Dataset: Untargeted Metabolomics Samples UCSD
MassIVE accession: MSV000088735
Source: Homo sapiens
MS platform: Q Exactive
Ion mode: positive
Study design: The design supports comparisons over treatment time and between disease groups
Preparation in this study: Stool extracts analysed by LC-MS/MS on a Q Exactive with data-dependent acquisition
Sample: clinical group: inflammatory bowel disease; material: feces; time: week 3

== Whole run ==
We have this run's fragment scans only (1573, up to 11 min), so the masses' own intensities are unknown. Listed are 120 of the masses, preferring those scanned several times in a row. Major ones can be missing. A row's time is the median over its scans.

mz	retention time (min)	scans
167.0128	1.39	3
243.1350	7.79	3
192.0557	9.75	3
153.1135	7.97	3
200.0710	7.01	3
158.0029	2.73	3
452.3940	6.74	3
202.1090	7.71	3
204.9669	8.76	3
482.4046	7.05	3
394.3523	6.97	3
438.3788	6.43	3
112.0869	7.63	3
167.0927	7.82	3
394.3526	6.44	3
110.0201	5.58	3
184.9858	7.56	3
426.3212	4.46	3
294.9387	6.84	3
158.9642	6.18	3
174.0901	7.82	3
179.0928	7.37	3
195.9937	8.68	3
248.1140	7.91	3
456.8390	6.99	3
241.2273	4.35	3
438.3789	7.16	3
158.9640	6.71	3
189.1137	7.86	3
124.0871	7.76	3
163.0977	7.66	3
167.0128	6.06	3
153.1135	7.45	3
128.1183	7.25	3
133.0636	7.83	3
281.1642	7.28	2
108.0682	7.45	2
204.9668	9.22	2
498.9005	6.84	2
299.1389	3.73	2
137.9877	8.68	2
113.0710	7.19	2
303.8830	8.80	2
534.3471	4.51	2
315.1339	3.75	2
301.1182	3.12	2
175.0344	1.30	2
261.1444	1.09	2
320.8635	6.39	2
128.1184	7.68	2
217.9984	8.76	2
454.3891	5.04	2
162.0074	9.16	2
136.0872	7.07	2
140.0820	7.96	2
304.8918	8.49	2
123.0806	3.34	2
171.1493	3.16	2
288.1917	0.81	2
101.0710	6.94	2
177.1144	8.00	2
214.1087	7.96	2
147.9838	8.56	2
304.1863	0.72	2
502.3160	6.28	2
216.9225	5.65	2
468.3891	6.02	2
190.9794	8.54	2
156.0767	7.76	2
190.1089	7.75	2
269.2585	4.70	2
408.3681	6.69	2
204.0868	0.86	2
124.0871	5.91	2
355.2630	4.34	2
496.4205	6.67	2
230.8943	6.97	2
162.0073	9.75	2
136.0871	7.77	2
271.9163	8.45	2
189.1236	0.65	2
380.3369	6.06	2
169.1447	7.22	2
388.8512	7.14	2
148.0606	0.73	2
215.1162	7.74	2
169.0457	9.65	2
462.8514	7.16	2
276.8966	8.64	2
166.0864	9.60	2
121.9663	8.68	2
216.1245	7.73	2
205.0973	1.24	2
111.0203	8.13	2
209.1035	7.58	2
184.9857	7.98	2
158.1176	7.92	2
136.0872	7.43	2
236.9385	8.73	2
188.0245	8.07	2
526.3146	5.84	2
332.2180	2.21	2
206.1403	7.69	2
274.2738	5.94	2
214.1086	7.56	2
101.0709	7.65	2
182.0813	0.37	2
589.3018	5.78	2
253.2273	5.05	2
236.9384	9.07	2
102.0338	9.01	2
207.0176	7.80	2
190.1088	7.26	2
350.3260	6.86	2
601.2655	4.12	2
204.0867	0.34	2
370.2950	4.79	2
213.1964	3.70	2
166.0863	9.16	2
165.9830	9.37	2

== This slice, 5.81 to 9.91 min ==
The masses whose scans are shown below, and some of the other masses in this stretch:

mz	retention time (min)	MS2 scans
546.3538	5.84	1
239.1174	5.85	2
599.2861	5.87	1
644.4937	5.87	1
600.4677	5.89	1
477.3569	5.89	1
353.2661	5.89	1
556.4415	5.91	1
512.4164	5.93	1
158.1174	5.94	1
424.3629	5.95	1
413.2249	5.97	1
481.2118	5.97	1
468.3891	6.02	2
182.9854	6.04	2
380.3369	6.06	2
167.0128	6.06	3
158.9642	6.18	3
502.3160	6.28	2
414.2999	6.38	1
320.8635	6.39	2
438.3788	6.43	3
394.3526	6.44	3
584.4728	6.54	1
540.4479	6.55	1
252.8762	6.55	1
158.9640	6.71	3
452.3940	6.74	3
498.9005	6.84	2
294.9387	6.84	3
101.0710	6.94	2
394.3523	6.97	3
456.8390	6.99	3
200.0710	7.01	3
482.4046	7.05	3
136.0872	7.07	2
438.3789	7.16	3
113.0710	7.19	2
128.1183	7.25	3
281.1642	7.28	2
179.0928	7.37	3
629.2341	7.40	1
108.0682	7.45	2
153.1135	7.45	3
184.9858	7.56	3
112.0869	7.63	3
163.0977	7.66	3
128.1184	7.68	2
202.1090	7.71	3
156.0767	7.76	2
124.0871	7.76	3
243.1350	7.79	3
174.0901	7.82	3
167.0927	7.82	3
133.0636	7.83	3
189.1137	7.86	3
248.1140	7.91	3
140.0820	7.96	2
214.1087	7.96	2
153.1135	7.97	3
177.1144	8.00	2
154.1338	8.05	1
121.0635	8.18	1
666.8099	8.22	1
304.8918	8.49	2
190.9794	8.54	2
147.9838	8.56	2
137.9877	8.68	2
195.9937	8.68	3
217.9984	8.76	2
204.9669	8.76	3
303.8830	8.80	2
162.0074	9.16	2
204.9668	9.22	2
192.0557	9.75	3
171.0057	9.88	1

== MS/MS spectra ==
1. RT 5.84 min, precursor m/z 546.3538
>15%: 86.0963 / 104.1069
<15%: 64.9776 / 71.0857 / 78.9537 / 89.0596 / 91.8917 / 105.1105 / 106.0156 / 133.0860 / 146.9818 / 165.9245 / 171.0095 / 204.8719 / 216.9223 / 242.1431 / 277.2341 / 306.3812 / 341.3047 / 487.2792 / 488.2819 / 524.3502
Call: [M+Na]+ of LPC 18:0, C26H54NO7P; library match, given at the level the spectrum supports.
Peak assignments:
- 487.2792 C23H45NaO7P+ (C3H9N lost)
- 341.3047 C21H41O3+
- 146.9818 C2H5NaO4P+
- 104.1069 C5H14NO+
- 86.0963 C5H12N+
- 71.0857 C5H11+

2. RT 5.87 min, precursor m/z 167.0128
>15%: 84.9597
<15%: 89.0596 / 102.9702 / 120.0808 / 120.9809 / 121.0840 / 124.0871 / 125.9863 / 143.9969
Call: Likely calcium adduct ion: CaC5H7N2O2+.

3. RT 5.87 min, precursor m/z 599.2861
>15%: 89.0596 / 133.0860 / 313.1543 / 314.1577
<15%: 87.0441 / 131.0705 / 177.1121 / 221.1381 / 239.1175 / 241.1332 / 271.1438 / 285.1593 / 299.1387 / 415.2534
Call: [M+H]+ of C34H38N4O6; a weak lead is C=CC1=C(C)C(=Cc2[nH]c(Cc3[nH]c(C=C4NC(=O)C(C)=C4C=C)c(C)c3CCC(=O)O)c(CCC(=O)OC)c2C)NC1=O or something close to it.
Candidates for C34H38N4O6 [M+H]+, with the chance of each:
- C=CC1=C(C)C(=Cc2[nH]c(Cc3[nH]c(C=C4NC(=O)C(C)=C4C=C)c(C)c3CCC(=O)O)c(CCC(=O)OC)c2C)NC1=O: 0.16
- C=CC1=C(C)C(=O)NC1=Cc1[nH]c(C(C)c2[nH]c(C=C3NC(=O)C(C)=C3C=C)c(C)c2CCC(=O)O)c(CCC(=O)O)c1C: 0.08
- C=CC1=C(C)C(=Cc2[nH]c(Cc3[nH]c(C=C4NC(=O)C(C)=C4C=C)c(C)c3CCC(=O)OC)c(CCC(=O)O)c2C)NC1=O: 0.06
- C=CC1=C(C)C(=O)NC1=Cc1[nH]c(Cc2[nH]c(C=C3NC(=O)C(C)=C3C=C)c(C)c2CCC(=O)OC)c(CCC(=O)O)c1C: 0.05
- C=CC1=C(C)C(=Cc2[nH]c(C(C)c3[nH]c(C=C4NC(=O)C(C)=C4C=C)c(C)c3CCC(=O)O)c(CCC(=O)O)c2C)NC1=O (in silico): 0.04
- something else: 0.61
Peak assignments:
- 313.1543 C18H21N2O3+

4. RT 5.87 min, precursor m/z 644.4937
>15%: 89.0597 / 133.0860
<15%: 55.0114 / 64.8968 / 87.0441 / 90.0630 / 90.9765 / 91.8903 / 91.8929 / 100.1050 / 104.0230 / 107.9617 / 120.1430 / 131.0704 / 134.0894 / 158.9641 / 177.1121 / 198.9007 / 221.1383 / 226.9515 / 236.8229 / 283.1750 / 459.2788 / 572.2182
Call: Likely formula C32H66O11 ([M+NH4]+, ion C32H70NO11+). Likely class: Organooxygen compounds.
Candidates for C32H66O11 [M+NH4]+, with the chance of each:
- CCCCCCCCCCCCOCCOCCOCCOCCOCCOCCOCCOCCOCCOCCO: 0.37
- CC(C)CC(C)CC(CC(C)C)OCCOCCOCCOCCOCCOCCOCCOCCOCCOCCO: 0.06
- CCCCCCCCCCC(C)OCCOCCOCCOCCOCCOCCOCCOCCOCCOCCO (in silico): 0.04
- something else: 0.53
Peak assignments:
- 177.1121 C8H17O4+
- 133.0860 C6H13O3+
- 89.0597 C4H9O2+
- 87.0441 C4H7O2+

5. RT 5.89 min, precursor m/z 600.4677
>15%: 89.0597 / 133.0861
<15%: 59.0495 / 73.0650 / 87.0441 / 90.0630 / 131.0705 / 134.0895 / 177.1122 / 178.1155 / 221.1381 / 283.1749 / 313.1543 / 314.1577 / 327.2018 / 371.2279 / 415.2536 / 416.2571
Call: [M+NH4]+ of C30H62O10; probably Polidocanol, CCCCCCCCCCCCOCCOCCOCCOCCOCCOCCOCCOCCOCCO or a near isomer. Likely class: Organooxygen compounds.
Peak assignments:
- 415.2536 C18H39O10+ (C12H27N lost)
- 177.1122 C8H17O4+
- 133.0861 C6H13O3+
- 89.0597 C4H9O2+
- 87.0441 C4H7O2+

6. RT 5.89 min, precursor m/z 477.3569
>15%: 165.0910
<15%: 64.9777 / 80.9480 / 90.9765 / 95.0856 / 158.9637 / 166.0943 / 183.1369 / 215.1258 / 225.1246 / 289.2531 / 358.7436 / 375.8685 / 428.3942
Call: Best ion formula, uncertain: C29H49O5+.
Peak assignments:
- 165.0910 C10H13O2+

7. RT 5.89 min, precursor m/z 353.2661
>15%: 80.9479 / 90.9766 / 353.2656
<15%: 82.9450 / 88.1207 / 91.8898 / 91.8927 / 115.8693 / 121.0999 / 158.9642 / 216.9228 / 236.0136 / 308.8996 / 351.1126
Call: Ion formula C19H38NaO4+; adduct and structure open. This ion alone may not settle the call.

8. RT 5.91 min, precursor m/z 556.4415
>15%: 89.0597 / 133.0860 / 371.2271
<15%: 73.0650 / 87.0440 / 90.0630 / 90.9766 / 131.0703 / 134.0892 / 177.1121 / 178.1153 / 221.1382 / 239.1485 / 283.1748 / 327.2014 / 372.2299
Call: [M+NH4]+ of C28H58O9; probably Octaethylene glycol monododecyl ether, CCCCCCCCCCCCOCCOCCOCCOCCOCCOCCOCCOCCO or a near isomer.
Peak assignments:
- 371.2271 C16H35O9+ (C12H27N lost)
- 177.1121 C8H17O4+
- 133.0860 C6H13O3+
- 89.0597 C4H9O2+
- 87.0440 C4H7O2+

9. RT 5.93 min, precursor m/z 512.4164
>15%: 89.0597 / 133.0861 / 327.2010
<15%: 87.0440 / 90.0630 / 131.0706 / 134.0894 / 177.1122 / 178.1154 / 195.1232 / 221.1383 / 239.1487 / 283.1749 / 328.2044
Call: Likely formula C26H54O8 ([M+NH4]+, ion C26H58NO8+).
Peak assignments:
- 327.2010 C14H31O8+ (C12H27N lost)
- 177.1122 C8H17O4+
- 133.0861 C6H13O3+
- 89.0597 C4H9O2+

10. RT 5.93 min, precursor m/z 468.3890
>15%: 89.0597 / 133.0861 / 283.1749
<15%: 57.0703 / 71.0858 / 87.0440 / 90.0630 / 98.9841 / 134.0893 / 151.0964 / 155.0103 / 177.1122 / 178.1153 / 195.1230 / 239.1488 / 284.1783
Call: Likely formula C24H50O7 ([M+NH4]+, ion C24H54NO7+). Likely class: Organooxygen compounds.
Candidates for C24H50O7 [M+NH4]+, with the chance of each:
- Hexaethylene glycol monododecyl ether, CCCCCCCCCCCCOCCOCCOCCOCCOCCOCCO: 0.15
- CCCCCCCCCCC(C)OCCOCCOCCOCCOCCOCCO (in silico): 0.05
- CCCCCCCC(CCCC)OCCOCCOCCOCCOCCOCCO: 0.04
- something else: 0.76
Peak assignments:
- 283.1749 C12H27O7+ (C12H27N lost)

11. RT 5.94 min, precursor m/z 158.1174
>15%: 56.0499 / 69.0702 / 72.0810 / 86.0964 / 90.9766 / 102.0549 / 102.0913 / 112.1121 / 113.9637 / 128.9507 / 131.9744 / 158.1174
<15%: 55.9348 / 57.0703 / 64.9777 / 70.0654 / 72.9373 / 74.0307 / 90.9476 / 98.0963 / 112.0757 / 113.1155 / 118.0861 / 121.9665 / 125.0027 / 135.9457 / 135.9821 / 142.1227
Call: Likely formula C8H15NO2 ([M+H]+, ion C8H16NO2+). Likely class: Carboxylic acids and derivatives.
Candidates for C8H15NO2 [M+H]+, with the chance of each:
- 2-(ethenylamino)-4-methylpentanoic acid, C=CNC(CC(C)C)C(=O)O: 0.06
- 2-methyl-4-(2-methylpropyl)-1,3-oxazolidin-5-one, CC(C)CC1NC(C)OC1=O: 0.06
- something else: 0.88
Peak assignments:
- 158.1174 C8H16NO2+ (precursor)
- 118.0861 C5H12NO2+ (C3H4 lost)
- 112.1121 C7H14N+ (CH2O2 lost)
- 112.0757 C6H10NO+ (C2H6O lost)
- 102.0913 C5H12NO+ (C3H4O lost)
- 102.0549 C4H8NO2+ (C4H8 lost)
- 98.0963 C6H12N+ (C2H4O2 lost)
- 86.0964 C5H12N+ (C3H4O2 lost)
- 72.0810 C4H10N+ (C4H6O2 lost)
- 70.0654 C4H8N+ (C4H8O2 lost)
- 69.0702 C5H9+ (C3H7NO2 lost)
- 57.0703 C4H9+ (C4H7NO2 lost)
- 56.0499 C3H6N+ (C5H10O2 lost)

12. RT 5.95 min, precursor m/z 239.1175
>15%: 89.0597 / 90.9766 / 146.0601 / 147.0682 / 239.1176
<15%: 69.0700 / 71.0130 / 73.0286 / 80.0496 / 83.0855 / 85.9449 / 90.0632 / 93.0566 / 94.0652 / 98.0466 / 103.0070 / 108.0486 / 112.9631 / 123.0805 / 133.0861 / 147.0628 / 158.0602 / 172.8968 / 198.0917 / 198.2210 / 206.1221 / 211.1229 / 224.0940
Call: Best ion formula, uncertain: C15H15N2O+. This spectrum alone may not be enough to confirm it.
Peak assignments:
- 239.1176 C15H15N2O+ (precursor)
- 224.0940 C14H12N2O+•
- 211.1229 C14H15N2+ (CO lost)
- 198.0917 C13H12NO+ (C2H3N lost)
- 158.0602 C10H8NO+ (C5H7N lost)
- 147.0682 C9H9NO+•
- 146.0601 C9H8NO+ (C6H7N lost)
- 123.0805 C8H11O+ (C7H4N2 lost)
- 94.0652 C6H8N+ (C9H7NO lost)
- 93.0566 C6H7N+•
- 80.0496 C5H6N+ (C10H9NO lost)
- 69.0700 C5H9+ (C10H6N2O lost)

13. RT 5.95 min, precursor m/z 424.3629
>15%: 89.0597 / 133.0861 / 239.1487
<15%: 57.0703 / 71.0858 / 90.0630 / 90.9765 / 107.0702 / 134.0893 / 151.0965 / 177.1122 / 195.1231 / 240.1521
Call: [M+NH4]+ of C22H46O6; probably Laureth-5, CCCCCCCCCCCCOCCOCCOCCOCCOCCO or a near isomer.
Candidates for C22H46O6 [M+NH4]+, with the chance of each:
- Laureth-5, CCCCCCCCCCCCOCCOCCOCCOCCOCCO: 0.49
- CCCCCCCCCCC(C)OCCOCCOCCOCCOCCO: 0.17
- CCCCCCCCCC(CC)OCCOCCOCCOCCOCCO: 0.09
- CCCCCCCC(CCCC)OCCOCCOCCOCCOCCO: 0.04
- something else: 0.21
Peak assignments:
- 239.1487 C10H23O6+ (C12H27N lost)
- 151.0965 C6H15O4+

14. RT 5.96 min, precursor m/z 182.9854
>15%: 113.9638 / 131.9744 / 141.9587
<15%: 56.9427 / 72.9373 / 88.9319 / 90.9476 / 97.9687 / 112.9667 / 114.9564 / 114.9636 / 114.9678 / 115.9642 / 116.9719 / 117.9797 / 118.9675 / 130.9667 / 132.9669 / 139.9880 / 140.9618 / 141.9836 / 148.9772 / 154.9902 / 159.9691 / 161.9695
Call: Reads as inorganic or metal-containing ion.

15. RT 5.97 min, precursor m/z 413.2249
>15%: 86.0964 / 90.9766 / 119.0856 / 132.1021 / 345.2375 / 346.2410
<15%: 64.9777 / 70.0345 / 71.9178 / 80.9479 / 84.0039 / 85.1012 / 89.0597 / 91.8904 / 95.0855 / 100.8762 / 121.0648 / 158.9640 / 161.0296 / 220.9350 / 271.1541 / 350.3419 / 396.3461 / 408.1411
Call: Low-mass fragments fit 132.1021 C6H14NO2+, 121.0648 C8H9O+, 119.0856 C9H11+, 89.0597 C4H9O2+, 86.0964 C5H12N+, 85.1012 C6H13+. Often a marker: 86.0964 (leucine or isoleucine immonium); isomers are possible.

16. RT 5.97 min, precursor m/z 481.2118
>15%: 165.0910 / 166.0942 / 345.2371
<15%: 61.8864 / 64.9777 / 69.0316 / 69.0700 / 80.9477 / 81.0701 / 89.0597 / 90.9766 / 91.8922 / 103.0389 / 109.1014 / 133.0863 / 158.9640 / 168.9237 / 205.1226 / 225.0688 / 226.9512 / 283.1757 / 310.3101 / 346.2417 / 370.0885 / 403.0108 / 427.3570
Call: Low-mass fragments fit 133.0863 C6H13O3+, 89.0597 C4H9O2+.

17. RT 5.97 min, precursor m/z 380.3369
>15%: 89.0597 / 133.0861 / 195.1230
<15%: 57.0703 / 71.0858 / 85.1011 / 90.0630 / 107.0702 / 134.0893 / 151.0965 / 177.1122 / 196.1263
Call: [M+NH4]+ of C20H42O5; a weak lead is 3,6,9,12-Tetraoxatetracosan-1-ol, CCCCCCCCCCCCOCCOCCOCCOCCO or something close to it. Likely class: Organooxygen compounds.
Peak assignments:
- 195.1230 C8H19O5+ (C12H27N lost)
- 151.0965 C6H15O4+
- 107.0702 C4H11O3+

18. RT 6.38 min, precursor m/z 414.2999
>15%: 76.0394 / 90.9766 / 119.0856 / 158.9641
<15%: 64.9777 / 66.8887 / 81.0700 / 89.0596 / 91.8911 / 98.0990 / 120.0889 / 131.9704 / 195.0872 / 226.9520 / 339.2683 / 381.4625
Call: Best ion formula, uncertain: C26H40NO3+.
Candidates, with the chance of each:
- CC(CCC(=O)NCC(=O)O)C1CCC2C3CC=C4CC(O)CCC4(C)C3CCC12C as [M+H-H2O]+: 0.29
- CC=CC1CCCC(=O)C1C(=O)OC1CC(C)CCC1C(C)(C)c1ccccc1 as [M+NH4]+: 0.06
- something else: 0.65
Peak assignments:
- 339.2683 C24H35O+ (C2H5NO2 lost)
- 119.0856 C9H11+
- 81.0700 C6H9+
- 76.0394 C2H6NO2+

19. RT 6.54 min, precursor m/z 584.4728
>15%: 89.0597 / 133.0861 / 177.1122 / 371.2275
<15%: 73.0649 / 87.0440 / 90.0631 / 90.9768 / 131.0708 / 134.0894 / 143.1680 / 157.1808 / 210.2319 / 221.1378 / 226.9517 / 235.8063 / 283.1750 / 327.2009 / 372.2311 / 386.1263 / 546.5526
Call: [M+NH4]+ of C30H62O9; a weak lead is CCCCCCCCCCCCCCOCCOCCOCCOCCOCCOCCOCCOCCO or something close to it.
Peak assignments:
- 371.2275 C16H35O9+
- 177.1122 C8H17O4+
- 133.0861 C6H13O3+
- 89.0597 C4H9O2+
- 87.0440 C4H7O2+

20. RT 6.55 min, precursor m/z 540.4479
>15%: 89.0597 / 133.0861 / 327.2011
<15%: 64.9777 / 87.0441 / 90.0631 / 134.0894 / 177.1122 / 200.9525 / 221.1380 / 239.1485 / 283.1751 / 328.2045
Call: [M+NH4]+ of C28H58O8; a weak lead is CCCCCCCCCCCCCCOCCOCCOCCOCCOCCOCCOCCO or something close to it. Likely class: Organooxygen compounds.
Peak assignments:
- 327.2011 C14H31O8+

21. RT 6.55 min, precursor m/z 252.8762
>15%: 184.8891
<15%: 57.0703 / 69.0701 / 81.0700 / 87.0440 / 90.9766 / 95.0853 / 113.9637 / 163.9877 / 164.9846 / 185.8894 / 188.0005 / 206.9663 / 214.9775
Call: Reads as inorganic or metal-containing ion. This scan alone may not settle the call.

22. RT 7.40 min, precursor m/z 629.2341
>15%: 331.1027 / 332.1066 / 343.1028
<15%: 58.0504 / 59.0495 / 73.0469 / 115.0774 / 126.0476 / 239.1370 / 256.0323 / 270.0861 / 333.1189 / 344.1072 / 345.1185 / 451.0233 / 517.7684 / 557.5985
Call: Low-mass fragments fit 59.0495 C3H7O+. Formula candidates: C31H37N2O12+, score 0.15.

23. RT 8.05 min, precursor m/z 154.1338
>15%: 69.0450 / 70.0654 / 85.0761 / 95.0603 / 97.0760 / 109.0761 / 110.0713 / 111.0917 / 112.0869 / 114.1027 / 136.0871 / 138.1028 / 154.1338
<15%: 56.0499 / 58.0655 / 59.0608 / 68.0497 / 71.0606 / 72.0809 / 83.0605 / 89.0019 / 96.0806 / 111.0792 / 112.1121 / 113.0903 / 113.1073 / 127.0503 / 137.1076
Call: Likely formula C8H15N3 ([M+H]+, ion C8H16N3+).
Peak assignments:
- 154.1338 C8H16N3+ (precursor)
- 138.1028 C7H12N3+ (CH4 lost)
- 137.1076 C8H13N2+ (NH3 lost)
- 114.1027 C5H12N3+ (C3H4 lost)
- 113.1073 C6H13N2+ (C2H3N lost)
- 112.1121 C7H14N+ (CH2N2 lost)
- 112.0869 C5H10N3+ (C3H6 lost)
- 111.0917 C6H11N2+ (C2H5N lost)
- 110.0713 C5H8N3+ (C3H8 lost)
- 109.0761 C6H9N2+ (C2H7N lost)
- 97.0760 C5H9N2+ (C3H7N lost)
- 96.0806 C6H10N+ (C2H6N2 lost)
- 95.0603 C5H7N2+ (C3H9N lost)
- 85.0761 C4H9N2+ (C4H7N lost)
- 83.0605 C4H7N2+ (C4H9N lost)
- 72.0809 C4H10N+ (C4H6N2 lost)
- 71.0606 C3H7N2+ (C5H9N lost)
- 70.0654 C4H8N+ (C4H8N2 lost)
- 69.0450 C3H5N2+ (C5H11N lost)
- 68.0497 C4H6N+ (C4H10N2 lost)
- 59.0608 C2H7N2+ (C6H9N lost)
- 58.0655 C3H8N+ (C5H8N2 lost)
- 56.0499 C3H6N+ (C5H10N2 lost)

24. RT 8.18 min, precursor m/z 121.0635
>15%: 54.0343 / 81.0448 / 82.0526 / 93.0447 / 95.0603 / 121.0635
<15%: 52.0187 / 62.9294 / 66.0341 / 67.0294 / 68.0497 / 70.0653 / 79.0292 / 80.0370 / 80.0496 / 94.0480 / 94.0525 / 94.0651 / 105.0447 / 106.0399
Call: Low-mass fragments fit 106.0399 C5H4N3+, 93.0447 C5H5N2+, 81.0448 C4H5N2+, 79.0292 C4H3N2+, 54.0343 C3H4N+.

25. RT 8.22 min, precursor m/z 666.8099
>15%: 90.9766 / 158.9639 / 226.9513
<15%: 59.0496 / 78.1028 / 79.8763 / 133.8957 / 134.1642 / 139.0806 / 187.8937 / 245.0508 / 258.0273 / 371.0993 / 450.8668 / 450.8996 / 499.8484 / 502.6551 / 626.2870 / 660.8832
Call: Reads as inorganic or metal-containing ion.

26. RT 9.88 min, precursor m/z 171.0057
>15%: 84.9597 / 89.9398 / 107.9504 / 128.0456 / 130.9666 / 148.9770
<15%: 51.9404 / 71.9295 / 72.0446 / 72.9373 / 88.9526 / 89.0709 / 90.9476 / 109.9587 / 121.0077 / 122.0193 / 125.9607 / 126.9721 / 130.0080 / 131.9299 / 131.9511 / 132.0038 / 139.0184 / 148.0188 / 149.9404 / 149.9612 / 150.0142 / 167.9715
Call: Reads as inorganic or metal-containing ion.

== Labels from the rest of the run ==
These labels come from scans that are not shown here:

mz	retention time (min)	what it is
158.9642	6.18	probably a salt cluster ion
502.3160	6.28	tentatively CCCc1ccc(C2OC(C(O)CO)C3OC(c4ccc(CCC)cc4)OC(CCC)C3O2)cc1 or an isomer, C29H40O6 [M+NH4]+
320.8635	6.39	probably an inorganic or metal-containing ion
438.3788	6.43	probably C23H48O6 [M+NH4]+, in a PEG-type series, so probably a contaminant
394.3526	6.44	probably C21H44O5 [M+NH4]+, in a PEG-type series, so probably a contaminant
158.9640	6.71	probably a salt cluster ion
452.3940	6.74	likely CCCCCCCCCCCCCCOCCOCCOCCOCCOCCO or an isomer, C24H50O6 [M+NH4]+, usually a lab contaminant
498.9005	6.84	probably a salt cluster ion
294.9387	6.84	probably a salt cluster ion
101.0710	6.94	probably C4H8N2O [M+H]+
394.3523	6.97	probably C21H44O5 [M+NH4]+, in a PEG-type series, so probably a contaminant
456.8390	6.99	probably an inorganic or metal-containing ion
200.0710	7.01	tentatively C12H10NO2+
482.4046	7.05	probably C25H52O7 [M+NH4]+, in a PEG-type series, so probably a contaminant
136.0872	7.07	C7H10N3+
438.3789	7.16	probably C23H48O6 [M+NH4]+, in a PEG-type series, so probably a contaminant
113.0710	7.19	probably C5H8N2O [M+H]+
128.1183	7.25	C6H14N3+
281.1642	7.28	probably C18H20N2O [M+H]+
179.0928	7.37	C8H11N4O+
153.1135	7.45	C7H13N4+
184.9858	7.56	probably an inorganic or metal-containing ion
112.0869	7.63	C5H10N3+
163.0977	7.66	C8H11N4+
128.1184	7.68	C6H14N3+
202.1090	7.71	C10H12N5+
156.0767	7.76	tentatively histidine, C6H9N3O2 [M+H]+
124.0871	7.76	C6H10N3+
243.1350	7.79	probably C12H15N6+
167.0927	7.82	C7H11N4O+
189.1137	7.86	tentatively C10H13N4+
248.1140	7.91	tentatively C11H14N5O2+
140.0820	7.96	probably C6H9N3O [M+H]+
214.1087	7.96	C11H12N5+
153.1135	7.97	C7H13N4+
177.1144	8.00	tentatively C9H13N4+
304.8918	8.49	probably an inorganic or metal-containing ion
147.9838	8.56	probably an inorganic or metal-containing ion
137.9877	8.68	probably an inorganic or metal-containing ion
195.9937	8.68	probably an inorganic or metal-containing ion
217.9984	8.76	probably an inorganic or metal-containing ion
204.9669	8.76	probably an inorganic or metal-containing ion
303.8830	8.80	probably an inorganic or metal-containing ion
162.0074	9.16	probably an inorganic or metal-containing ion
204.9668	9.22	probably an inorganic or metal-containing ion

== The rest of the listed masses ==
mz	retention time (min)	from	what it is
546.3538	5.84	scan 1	putatively LPC 18:0, C26H54NO7P [M+Na]+
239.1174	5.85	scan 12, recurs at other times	tentatively C15H15N2O+ (perhaps background, or a peak's tail)
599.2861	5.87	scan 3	tentatively C=CC1=C(C)C(=Cc2[nH]c(Cc3[nH]c(C=C4NC(=O)C(C)=C4C=C)c(C)c3CCC(=O)O)c(CCC(=O)OC)c2C)NC1=O or an isomer, C34H38N4O6 [M+H]+
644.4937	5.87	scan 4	probably C32H66O11 [M+NH4]+, in a PEG-type series, so probably a contaminant
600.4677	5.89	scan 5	likely Polidocanol or an isomer, C30H62O10 [M+NH4]+, usually a lab contaminant
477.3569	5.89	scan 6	tentatively C29H49O5+
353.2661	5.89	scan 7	probably C19H38NaO4+
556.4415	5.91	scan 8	likely Octaethylene glycol monododecyl ether or an isomer, C28H58O9 [M+NH4]+, usually a lab contaminant
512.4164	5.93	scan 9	probably C26H54O8 [M+NH4]+, in a PEG-type series, so probably a contaminant
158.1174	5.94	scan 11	probably C8H15NO2 [M+H]+
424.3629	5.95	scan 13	likely Laureth-5 or an isomer, C22H46O6 [M+NH4]+, usually a lab contaminant
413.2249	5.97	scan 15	unlabelled
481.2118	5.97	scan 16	unlabelled
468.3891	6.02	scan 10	probably C24H50O7 [M+NH4]+, in a PEG-type series, so probably a contaminant
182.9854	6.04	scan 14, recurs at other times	probably an inorganic or metal-containing ion (perhaps background, or a peak's tail)
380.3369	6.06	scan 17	tentatively 3,6,9,12-Tetraoxatetracosan-1-ol or an isomer, C20H42O5 [M+NH4]+, usually a lab contaminant
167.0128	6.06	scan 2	probably a calcium adduct ion
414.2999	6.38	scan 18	tentatively C26H40NO3+
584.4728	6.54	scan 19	tentatively CCCCCCCCCCCCCCOCCOCCOCCOCCOCCOCCOCCOCCO or an isomer, C30H62O9 [M+NH4]+, usually a lab contaminant
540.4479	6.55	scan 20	tentatively CCCCCCCCCCCCCCOCCOCCOCCOCCOCCOCCOCCO or an isomer, C28H58O8 [M+NH4]+, usually a lab contaminant
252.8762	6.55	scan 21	probably an inorganic or metal-containing ion
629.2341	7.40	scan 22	unlabelled
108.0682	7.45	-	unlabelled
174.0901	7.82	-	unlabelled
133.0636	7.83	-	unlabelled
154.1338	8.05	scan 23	probably C8H15N3 [M+H]+
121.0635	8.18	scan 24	unlabelled
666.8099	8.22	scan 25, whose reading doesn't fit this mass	unlabelled
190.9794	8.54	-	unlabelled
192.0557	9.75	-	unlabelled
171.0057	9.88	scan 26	probably an inorganic or metal-containing ion